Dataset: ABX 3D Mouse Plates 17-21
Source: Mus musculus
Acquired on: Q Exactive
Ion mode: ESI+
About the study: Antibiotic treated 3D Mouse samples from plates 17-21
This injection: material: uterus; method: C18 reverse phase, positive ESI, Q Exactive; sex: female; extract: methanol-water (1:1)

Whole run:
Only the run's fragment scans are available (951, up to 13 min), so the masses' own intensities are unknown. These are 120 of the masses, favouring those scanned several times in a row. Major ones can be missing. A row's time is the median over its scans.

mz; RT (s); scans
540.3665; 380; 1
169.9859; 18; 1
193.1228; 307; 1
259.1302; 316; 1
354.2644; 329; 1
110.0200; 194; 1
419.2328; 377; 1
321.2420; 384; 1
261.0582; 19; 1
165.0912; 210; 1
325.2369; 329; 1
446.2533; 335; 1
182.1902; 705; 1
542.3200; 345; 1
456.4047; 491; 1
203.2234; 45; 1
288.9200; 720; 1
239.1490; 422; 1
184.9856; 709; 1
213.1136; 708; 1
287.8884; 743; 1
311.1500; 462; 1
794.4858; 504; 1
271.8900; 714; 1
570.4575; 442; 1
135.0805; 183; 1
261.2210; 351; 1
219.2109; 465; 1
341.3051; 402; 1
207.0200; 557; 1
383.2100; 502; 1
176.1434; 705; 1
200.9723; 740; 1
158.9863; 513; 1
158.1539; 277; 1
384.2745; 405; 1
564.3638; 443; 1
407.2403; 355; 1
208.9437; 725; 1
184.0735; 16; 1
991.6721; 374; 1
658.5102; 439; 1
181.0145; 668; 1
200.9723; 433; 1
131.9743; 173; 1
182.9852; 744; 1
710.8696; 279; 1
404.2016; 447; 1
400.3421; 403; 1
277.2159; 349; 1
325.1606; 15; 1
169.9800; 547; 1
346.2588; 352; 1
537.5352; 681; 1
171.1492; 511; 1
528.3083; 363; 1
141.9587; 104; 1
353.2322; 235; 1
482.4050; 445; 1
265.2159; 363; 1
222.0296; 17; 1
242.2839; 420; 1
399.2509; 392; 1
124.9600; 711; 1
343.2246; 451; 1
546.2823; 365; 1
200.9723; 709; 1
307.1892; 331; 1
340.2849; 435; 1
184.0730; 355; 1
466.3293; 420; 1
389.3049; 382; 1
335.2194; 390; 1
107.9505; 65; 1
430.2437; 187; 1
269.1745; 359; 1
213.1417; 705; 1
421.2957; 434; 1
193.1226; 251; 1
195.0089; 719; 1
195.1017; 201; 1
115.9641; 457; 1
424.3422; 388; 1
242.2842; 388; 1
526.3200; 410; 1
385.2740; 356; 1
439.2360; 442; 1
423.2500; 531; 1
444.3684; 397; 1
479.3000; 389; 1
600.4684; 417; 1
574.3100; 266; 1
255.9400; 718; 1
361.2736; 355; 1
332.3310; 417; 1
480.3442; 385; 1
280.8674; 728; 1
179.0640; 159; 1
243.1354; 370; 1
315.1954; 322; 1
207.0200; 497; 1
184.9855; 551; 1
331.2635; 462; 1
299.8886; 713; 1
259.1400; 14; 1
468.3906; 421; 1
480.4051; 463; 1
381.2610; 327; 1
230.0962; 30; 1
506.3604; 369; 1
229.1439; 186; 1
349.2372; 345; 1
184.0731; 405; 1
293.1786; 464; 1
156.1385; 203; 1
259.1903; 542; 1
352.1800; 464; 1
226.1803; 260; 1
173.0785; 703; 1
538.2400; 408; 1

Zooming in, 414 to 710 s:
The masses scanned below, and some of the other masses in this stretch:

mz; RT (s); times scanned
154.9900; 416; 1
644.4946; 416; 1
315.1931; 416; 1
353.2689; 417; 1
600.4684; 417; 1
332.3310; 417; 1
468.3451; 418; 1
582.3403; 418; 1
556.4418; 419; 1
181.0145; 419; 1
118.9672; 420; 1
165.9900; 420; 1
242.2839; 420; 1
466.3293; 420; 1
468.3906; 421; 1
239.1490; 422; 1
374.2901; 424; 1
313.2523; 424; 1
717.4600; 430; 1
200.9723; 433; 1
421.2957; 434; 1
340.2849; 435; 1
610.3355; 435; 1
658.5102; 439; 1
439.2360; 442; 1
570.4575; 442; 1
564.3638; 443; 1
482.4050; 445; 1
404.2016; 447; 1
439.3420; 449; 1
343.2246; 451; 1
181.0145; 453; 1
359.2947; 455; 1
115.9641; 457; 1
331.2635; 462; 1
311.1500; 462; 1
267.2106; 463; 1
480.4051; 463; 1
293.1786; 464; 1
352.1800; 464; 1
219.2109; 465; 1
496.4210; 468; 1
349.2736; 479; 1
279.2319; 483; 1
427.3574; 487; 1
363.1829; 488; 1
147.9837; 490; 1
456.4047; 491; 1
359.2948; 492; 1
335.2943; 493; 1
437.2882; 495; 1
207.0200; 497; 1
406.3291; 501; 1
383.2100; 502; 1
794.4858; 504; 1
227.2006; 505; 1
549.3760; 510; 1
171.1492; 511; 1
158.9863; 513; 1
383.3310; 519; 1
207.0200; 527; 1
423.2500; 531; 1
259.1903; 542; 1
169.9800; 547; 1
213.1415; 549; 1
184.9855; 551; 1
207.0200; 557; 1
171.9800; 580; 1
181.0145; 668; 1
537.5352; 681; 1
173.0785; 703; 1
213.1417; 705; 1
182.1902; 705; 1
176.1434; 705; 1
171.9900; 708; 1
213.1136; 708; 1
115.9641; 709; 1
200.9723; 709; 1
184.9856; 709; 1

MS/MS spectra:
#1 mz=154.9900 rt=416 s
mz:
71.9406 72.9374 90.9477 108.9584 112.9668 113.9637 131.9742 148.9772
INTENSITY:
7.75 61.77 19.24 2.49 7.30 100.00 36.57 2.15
Likely inorganic or metal-containing ion. (p = 0.80)

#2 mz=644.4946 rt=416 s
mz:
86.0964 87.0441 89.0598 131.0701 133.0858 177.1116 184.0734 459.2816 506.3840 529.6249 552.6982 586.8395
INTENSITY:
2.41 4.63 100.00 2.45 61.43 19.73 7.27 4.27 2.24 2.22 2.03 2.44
Ion C32H70NO11+, likely [M+NH4]+ of C32H66O11; structure open. (p = 0.89).
Structure candidates for C32H66O11 [M+NH4]+, most likely first:
- CCCCCCCCCCCCOCCOCCOCCOCCOCCOCCOCCOCCOCCOCCO 0.37
- CC(C)CC(C)CC(CC(C)C)OCCOCCOCCOCCOCCOCCOCCOCCOCCOCCO 0.06
- CCCCCCCCCCC(C)OCCOCCOCCOCCOCCOCCOCCOCCOCCOCCO (in silico) 0.04
- something else 0.53

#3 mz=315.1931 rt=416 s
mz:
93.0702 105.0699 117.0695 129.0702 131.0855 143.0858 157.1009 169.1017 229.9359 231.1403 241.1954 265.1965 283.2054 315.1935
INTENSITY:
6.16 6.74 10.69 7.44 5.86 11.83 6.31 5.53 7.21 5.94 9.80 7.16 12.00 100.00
Ion formula probably C18H28NaO3+. Another ion of the same compound would help confirm this. (p = 0.86)

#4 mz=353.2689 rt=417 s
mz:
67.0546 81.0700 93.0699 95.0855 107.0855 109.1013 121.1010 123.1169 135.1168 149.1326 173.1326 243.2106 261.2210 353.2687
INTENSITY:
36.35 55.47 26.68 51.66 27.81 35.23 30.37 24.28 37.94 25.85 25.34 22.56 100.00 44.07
A weak lead: MG 18:3, C21H36O4, [M+H]+. (p = 0.57)

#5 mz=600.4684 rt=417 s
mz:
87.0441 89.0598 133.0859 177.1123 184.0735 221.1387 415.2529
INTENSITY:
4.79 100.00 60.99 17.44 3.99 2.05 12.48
[M+NH4]+ of C30H62O10; probably Polidocanol, CCCCCCCCCCCCOCCOCCOCCOCCOCCOCCOCCOCCOCCO or a near isomer. (p = 0.86)

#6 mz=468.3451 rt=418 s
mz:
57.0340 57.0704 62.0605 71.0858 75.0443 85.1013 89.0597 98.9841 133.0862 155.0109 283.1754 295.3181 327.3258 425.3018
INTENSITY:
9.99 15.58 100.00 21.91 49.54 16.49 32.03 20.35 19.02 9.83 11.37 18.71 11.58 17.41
Likely the lipid LPE O-18:0 (C23H50NO6P, [M+H]+). (p = 0.71)

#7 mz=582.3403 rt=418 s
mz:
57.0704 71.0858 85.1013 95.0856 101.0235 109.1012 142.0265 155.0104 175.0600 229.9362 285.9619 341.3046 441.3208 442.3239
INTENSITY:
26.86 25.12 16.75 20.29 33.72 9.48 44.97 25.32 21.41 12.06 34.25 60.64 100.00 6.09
A weak lead: PE 22:1;O2, C27H52NO10P, [M+H]+. (p = 0.88)

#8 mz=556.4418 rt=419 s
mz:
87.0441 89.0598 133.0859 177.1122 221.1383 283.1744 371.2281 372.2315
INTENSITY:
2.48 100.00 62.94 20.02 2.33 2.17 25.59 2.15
Assigned product ions: 133.0859 C6H13O3+, 89.0598 C4H9O2+. [M+NH4]+ of C28H58O9; probably Octaethylene glycol monododecyl ether, CCCCCCCCCCCCOCCOCCOCCOCCOCCOCCOCCOCCO or a near isomer. (p = 0.75)

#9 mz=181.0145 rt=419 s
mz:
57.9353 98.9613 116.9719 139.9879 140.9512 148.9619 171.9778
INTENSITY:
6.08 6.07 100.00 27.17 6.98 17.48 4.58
Likely inorganic or metal-containing ion. (p = 0.80)

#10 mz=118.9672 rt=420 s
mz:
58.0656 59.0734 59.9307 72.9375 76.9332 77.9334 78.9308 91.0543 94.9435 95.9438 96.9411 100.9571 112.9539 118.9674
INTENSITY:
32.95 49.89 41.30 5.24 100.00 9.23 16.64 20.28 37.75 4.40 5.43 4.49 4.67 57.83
Likely inorganic or metal-containing ion. (p = 0.80)

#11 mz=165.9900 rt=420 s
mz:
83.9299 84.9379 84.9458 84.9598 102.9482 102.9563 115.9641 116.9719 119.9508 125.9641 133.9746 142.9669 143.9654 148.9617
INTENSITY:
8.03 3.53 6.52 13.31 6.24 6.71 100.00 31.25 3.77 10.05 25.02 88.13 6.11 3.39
Likely inorganic or metal-containing ion. (p = 0.80)

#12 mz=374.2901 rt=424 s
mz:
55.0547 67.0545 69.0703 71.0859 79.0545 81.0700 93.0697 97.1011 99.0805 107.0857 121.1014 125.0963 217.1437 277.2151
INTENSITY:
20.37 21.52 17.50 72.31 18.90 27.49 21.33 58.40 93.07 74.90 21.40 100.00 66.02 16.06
Ion formula C20H40NO5+; adduct and structure open. (p = 0.92)

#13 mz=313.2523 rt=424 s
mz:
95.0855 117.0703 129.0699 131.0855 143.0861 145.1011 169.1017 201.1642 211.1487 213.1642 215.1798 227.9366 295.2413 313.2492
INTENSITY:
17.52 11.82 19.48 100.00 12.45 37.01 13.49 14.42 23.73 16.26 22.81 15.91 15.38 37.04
Assigned product ions: 215.1798 C16H23+, 211.1487 C16H19+, 145.1011 C11H13+, 131.0855 C10H11+, 129.0699 C10H9+, 95.0855 C7H11+. Ion formula C22H33O+; adduct and structure open. (p = 0.99)

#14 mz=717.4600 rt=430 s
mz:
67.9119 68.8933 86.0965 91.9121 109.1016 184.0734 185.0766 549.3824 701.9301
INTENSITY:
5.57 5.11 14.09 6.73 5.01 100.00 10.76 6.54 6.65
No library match. Tentative formulas, best first: C40H66N2O7P+ 0.12. Fragments with one fitting formula: 109.1016 C8H13+, 86.0965 C5H12N+.

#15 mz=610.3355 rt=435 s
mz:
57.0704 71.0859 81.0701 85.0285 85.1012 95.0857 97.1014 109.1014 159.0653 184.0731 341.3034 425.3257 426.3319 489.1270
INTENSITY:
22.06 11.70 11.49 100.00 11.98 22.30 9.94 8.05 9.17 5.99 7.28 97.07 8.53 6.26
Ion formula C28H53NO11P+; adduct and structure open. (p = 0.98) Class: Glycerophospholipids.

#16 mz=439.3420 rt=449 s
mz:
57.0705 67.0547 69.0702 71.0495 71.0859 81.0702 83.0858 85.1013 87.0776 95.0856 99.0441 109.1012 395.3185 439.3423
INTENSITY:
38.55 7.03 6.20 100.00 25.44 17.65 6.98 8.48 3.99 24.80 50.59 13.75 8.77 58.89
Ion formula C26H47O5+; adduct and structure open. (p = 0.97)

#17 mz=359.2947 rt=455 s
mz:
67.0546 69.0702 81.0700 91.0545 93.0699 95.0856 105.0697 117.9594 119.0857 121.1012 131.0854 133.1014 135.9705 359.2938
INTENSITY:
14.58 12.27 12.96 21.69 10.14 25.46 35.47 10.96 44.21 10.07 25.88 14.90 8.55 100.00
Ion formula C24H39O2+; adduct and structure open. (p = 1.00).
Structure candidates for C24H40O3 [M+H-H2O]+, most likely first:
- 6-[2-(5-hydroxytrideca-1,3-dienyl)cyclohexyl]oxan-2-one, CCCCCCCCC(O)C=CC=CC1CCCCC1C1CCCC(=O)O1 0.08
- something else 0.92

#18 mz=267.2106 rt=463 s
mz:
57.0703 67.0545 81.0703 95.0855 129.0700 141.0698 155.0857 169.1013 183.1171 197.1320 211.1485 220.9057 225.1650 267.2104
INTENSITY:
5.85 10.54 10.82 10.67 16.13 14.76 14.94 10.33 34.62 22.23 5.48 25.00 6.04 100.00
Fragment formulas: 197.1320 C15H17+, 183.1171 C14H15+, 129.0700 C10H9+. Ion formula probably C20H27+. (p = 0.57)

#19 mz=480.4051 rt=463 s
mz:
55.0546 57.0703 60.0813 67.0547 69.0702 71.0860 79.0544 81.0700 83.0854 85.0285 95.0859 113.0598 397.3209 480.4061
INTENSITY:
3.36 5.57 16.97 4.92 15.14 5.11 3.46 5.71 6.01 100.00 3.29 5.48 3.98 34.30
Ion formula C29H54NO4+; adduct and structure open. (p = 1.00)

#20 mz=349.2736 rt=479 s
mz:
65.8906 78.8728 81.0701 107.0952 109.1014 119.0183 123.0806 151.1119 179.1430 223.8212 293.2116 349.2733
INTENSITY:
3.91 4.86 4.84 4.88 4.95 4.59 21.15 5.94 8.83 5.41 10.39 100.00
Ion formula C22H37O3+; adduct and structure open. (p = 0.94)

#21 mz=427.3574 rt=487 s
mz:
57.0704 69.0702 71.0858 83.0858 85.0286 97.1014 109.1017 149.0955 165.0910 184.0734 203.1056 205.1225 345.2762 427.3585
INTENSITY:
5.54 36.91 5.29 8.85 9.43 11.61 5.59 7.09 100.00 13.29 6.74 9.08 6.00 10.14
Ion formula C29H47O2+; adduct and structure open. (p = 1.00)

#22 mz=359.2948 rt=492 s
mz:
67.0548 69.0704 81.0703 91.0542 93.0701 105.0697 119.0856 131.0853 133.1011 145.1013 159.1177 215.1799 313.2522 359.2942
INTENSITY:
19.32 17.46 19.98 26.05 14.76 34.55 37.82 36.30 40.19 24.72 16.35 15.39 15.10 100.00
Ion formula C24H39O2+; adduct and structure open. (p = 1.00).
Structure candidates for C24H40O3 [M+H-H2O]+, most likely first:
- 6-[2-(5-hydroxytrideca-1,3-dienyl)cyclohexyl]oxan-2-one, CCCCCCCCC(O)C=CC=CC1CCCCC1C1CCCC(=O)O1 0.08
- something else 0.92

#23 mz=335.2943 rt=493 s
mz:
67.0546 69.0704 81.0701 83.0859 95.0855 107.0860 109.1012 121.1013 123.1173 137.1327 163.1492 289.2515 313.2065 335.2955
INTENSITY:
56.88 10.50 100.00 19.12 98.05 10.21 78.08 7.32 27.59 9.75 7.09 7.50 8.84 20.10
Ion formula C22H39O2+; adduct and structure open. (p = 1.00) Class: Fatty Acyls.

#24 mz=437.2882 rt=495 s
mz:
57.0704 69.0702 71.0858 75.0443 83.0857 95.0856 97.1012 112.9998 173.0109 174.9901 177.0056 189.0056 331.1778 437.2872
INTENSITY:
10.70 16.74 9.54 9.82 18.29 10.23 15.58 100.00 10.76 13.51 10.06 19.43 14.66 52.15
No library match. Formula: undetermined. Fragments with one fitting formula: 97.1012 C7H13+, 95.0856 C7H11+, 83.0857 C6H11+, 69.0702 C5H9+, 57.0704 C4H9+.

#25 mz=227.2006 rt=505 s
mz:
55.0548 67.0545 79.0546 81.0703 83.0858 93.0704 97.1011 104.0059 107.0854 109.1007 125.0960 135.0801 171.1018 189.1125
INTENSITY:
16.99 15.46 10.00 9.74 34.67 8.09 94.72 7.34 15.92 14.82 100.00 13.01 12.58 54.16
Ion formula C14H27O2+; adduct and structure open. (p = 1.00)

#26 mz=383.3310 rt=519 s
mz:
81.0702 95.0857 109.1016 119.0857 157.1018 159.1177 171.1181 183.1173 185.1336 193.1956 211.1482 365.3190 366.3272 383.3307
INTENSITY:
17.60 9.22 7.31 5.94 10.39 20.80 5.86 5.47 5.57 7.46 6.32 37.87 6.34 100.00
Assigned product ions: 365.3190 C27H41+, 159.1177 C12H15+. Ion formula C27H43O+; adduct and structure open. (p = 0.99). Class: Steroids and steroid derivatives.
Structure candidates for C27H42O [M+H]+, most likely first:
- CC(C)CCCC(C)C1CCC2C3=CC=C4CC(O)CCC4(C)C3=CCC21C 0.47
- CC1=C(C#CC2=CCCC3(C)C2CCC3C(C)CCCC(C)C)CC(O)CC1 0.04
- something else 0.49

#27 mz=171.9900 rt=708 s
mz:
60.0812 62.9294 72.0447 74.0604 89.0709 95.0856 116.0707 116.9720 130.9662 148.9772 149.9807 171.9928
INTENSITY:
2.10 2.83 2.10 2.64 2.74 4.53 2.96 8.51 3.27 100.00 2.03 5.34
Likely inorganic or metal-containing ion. (p = 0.80)

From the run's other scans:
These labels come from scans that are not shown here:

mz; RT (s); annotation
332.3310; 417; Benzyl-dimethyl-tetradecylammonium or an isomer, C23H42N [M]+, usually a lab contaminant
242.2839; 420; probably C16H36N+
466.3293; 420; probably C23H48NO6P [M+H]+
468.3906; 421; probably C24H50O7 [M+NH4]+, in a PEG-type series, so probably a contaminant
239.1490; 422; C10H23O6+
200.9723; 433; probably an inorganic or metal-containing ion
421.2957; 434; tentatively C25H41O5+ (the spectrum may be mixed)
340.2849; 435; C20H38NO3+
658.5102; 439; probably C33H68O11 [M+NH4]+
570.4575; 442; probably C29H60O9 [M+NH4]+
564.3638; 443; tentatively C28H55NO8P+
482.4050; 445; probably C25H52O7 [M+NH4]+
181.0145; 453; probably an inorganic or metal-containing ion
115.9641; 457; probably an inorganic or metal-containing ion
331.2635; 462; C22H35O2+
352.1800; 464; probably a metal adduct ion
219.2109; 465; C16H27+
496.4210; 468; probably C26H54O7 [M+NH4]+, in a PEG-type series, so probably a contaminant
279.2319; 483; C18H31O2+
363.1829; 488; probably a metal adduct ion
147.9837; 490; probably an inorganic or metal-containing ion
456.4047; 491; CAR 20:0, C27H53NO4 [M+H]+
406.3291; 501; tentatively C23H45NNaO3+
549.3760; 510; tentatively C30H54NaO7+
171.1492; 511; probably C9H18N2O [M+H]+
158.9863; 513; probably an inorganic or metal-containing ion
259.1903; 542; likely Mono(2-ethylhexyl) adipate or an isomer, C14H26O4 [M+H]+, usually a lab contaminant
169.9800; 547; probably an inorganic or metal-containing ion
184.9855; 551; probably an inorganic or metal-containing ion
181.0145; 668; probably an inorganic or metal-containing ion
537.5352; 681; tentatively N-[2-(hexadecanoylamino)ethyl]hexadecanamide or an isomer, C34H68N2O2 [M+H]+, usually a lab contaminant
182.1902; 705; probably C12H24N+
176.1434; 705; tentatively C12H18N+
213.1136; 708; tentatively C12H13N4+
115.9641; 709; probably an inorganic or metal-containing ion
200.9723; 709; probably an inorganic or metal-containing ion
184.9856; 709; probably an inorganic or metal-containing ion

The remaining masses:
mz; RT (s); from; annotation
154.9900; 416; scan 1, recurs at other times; probably an inorganic or metal-containing ion (perhaps background, or a peak's tail)
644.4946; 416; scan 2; probably C32H66O11 [M+NH4]+, in a PEG-type series, so probably a contaminant
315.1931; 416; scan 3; tentatively C18H28NaO3+
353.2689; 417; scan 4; tentatively MG 18:3, C21H36O4 [M+H]+
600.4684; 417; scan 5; likely Polidocanol or an isomer, C30H62O10 [M+NH4]+, usually a lab contaminant
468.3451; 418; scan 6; likely LPE O-18:0, C23H50NO6P [M+H]+
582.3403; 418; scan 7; tentatively PE 22:1;O2, C27H52NO10P [M+H]+
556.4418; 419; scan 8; likely Octaethylene glycol monododecyl ether or an isomer, C28H58O9 [M+NH4]+, usually a lab contaminant
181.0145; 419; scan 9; probably an inorganic or metal-containing ion
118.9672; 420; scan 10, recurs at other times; probably an inorganic or metal-containing ion (perhaps background, or a peak's tail)
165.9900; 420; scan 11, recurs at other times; probably an inorganic or metal-containing ion (perhaps background, or a peak's tail)
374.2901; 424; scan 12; C20H40NO5+
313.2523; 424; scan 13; C22H33O+
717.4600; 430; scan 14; unknown
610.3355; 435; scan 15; C28H53NO11P+
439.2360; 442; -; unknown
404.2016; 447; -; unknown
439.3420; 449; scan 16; C26H47O5+
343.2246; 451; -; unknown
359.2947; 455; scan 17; C24H39O2+
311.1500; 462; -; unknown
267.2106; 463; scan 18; tentatively C20H27+
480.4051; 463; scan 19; C29H54NO4+
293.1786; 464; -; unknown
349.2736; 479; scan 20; C22H37O3+
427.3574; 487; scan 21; C29H47O2+
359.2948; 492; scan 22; C24H39O2+
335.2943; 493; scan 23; C22H39O2+
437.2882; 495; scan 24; unknown
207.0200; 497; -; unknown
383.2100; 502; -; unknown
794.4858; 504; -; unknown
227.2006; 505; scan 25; C14H27O2+
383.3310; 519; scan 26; C27H43O+
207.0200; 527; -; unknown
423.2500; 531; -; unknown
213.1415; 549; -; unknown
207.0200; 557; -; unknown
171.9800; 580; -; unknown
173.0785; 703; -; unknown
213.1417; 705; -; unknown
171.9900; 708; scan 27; probably an inorganic or metal-containing ion